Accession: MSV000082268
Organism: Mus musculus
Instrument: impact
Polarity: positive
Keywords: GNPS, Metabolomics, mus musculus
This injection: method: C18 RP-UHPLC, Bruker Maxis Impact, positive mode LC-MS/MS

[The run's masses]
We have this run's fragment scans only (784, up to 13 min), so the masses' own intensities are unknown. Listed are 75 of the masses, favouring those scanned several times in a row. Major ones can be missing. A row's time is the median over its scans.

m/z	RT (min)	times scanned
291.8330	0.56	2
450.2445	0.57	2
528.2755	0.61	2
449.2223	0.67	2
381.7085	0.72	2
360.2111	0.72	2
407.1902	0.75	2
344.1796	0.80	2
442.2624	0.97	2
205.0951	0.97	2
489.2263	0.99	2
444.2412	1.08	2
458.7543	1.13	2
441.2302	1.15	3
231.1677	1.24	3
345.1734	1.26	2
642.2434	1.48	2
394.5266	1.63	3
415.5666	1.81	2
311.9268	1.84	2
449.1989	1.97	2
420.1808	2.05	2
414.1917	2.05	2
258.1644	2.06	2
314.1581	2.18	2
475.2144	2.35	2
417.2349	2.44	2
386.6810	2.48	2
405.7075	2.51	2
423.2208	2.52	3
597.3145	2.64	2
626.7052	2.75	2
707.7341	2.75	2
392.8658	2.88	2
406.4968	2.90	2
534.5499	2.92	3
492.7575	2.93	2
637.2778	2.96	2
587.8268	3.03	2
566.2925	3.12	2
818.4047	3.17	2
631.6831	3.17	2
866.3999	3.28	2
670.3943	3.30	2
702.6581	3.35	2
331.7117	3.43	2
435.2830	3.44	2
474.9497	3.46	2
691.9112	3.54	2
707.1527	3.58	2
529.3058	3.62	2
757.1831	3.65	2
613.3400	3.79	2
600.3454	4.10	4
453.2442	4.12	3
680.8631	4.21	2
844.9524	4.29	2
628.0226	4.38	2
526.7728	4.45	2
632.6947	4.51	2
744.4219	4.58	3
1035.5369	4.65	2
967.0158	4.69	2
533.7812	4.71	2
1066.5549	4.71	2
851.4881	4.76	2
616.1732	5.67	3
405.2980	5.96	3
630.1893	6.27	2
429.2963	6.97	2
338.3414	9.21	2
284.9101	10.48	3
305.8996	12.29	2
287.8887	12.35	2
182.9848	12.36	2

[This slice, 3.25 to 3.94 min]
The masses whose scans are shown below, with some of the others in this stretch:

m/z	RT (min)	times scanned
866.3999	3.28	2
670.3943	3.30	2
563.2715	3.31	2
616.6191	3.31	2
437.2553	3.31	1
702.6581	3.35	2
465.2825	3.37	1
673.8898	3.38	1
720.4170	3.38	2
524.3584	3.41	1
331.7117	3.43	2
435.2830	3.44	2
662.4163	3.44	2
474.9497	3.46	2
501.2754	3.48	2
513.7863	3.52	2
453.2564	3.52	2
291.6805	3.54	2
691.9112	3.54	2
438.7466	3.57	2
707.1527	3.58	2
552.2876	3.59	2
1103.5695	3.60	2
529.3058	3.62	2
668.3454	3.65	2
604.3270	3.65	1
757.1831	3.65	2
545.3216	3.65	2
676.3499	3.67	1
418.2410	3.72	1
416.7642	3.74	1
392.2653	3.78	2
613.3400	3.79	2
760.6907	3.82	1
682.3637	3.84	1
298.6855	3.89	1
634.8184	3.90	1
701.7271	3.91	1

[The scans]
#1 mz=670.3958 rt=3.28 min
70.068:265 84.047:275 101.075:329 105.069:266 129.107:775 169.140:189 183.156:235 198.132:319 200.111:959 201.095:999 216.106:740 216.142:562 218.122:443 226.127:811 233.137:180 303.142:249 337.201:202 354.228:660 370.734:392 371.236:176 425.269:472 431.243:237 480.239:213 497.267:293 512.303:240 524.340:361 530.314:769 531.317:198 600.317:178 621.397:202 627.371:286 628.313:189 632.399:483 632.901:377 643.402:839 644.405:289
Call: Mass differences fit C6H10O4 to 524.340. By mass alone: 105.069 C8H9+.

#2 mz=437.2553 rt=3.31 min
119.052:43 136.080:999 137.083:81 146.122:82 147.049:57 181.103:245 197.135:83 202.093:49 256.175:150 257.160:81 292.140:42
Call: Tentative composition C25H33N4O3+. A better scan would help confirm this. Some main peaks are unassigned, so the spectrum may be mixed.

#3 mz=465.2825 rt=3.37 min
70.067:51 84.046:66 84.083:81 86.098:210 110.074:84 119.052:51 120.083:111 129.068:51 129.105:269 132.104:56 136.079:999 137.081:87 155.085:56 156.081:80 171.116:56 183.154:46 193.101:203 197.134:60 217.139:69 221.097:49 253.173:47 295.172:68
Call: By mass alone: 171.116 C13H15+, 155.085 C12H11+, 129.068 C10H9+.

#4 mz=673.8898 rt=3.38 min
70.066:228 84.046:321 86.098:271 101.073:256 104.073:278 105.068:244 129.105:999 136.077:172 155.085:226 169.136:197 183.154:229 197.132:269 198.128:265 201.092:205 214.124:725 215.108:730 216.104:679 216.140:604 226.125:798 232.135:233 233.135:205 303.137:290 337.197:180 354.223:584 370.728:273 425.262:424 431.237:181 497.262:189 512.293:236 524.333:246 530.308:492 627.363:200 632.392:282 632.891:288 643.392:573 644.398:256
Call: By mass alone: 155.085 C12H11+, 105.068 C8H9+.

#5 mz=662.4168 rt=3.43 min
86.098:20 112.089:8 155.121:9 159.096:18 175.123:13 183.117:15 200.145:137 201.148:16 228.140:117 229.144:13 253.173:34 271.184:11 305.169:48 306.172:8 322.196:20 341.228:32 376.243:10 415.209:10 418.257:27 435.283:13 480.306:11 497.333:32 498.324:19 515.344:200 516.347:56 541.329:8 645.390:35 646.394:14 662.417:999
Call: Mass differences fit NH3 to 645.390. Candidate ion formulas, none certain: C36H60N3O6S+ 0.18.

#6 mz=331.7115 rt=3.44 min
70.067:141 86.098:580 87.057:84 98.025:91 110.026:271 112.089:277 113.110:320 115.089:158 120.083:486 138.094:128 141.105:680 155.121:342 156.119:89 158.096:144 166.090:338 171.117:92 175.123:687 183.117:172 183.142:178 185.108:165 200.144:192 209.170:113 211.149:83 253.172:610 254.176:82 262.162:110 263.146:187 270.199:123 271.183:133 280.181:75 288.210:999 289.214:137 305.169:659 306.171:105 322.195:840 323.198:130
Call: No annotation.

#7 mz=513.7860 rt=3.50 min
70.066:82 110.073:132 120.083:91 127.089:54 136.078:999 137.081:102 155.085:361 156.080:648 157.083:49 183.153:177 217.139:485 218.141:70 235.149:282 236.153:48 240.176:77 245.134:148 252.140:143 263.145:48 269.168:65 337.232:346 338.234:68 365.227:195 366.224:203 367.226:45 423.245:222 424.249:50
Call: By mass alone: 156.080 C11H10N+, 155.085 C12H11+.

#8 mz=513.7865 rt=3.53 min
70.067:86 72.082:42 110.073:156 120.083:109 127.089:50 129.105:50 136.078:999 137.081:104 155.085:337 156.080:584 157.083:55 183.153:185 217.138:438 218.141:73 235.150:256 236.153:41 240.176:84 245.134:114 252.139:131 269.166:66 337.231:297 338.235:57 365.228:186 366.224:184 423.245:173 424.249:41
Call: By mass alone: 156.080 C11H10N+, 155.085 C12H11+.

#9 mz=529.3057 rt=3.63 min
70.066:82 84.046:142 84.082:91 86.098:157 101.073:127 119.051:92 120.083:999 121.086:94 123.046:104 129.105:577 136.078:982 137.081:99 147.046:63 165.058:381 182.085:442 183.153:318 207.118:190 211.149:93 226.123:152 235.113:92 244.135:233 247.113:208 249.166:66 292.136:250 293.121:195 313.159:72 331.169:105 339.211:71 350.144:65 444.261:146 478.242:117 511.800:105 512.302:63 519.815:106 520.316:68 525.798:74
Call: Tentative composition C22H41N8O7+. This spectrum alone may not be enough to confirm it. Some main peaks are unassigned, so the spectrum may be mixed.

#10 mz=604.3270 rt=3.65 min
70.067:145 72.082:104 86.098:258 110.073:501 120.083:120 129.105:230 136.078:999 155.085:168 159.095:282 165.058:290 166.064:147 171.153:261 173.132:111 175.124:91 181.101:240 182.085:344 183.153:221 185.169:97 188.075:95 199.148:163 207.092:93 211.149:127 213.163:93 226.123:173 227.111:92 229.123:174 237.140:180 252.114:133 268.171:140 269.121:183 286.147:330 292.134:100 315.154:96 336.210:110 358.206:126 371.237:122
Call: Tentative composition C30H46N5O8+. A better scan would help confirm this.

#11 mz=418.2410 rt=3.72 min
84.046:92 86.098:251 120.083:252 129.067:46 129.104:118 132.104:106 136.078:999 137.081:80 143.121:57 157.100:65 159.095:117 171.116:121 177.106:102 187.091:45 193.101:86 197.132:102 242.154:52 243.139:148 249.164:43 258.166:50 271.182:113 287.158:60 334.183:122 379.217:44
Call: By mass alone: 171.116 C13H15+, 157.100 C12H13+.

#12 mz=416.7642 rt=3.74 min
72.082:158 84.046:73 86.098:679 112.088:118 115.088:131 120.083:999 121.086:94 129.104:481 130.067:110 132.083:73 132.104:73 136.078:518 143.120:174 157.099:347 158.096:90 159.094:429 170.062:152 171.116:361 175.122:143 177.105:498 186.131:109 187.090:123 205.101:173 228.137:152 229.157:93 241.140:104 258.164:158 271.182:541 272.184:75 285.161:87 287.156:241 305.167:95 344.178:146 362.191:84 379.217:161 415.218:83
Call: By mass alone: 171.116 C13H15+, 157.099 C12H13+.

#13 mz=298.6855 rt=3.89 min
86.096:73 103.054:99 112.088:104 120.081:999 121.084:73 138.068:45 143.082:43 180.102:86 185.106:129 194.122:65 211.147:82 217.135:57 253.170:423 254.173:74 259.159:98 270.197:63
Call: By mass alone: 86.096 C5H12N+.

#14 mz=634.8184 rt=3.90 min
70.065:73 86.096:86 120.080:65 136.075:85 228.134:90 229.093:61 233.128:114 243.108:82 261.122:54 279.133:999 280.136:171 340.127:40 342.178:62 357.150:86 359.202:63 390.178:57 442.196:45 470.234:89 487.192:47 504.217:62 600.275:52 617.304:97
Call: By mass alone: 86.096 C5H12N+, 70.065 C4H8N+.

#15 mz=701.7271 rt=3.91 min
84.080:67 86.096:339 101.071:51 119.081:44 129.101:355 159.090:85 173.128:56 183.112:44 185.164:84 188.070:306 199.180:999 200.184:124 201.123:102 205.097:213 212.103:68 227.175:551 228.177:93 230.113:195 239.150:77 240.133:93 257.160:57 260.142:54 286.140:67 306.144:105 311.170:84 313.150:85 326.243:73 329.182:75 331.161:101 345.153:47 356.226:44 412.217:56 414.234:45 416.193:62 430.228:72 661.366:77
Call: By mass alone: 101.071 C4H9N2O+, 86.096 C5H12N+, 84.080 C5H10N+. Possible markers: 86.096 (leucine or isoleucine immonium).

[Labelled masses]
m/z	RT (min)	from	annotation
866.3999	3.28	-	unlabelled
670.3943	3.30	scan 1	unlabelled
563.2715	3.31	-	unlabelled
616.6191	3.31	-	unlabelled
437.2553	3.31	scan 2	tentatively C25H33N4O3+ (the spectrum may be mixed)
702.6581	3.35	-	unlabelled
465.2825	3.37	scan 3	unlabelled
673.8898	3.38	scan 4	unlabelled
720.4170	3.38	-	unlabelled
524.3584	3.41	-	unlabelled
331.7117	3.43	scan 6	unlabelled
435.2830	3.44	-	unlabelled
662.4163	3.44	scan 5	unlabelled
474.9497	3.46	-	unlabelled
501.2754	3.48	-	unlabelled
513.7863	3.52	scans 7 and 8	unlabelled
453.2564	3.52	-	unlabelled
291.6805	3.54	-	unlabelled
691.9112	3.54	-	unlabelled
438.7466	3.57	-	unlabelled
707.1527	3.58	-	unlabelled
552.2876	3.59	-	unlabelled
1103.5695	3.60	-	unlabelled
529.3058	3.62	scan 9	tentatively C22H41N8O7+ (the spectrum may be mixed)
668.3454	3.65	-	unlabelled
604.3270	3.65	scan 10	tentatively C30H46N5O8+
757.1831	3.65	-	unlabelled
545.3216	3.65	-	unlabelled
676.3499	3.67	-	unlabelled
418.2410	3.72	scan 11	unlabelled
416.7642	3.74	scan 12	unlabelled
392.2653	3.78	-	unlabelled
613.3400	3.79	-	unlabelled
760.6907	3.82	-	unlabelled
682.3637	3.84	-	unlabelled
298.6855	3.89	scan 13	unlabelled
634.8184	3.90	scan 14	unlabelled
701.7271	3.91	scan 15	unlabelled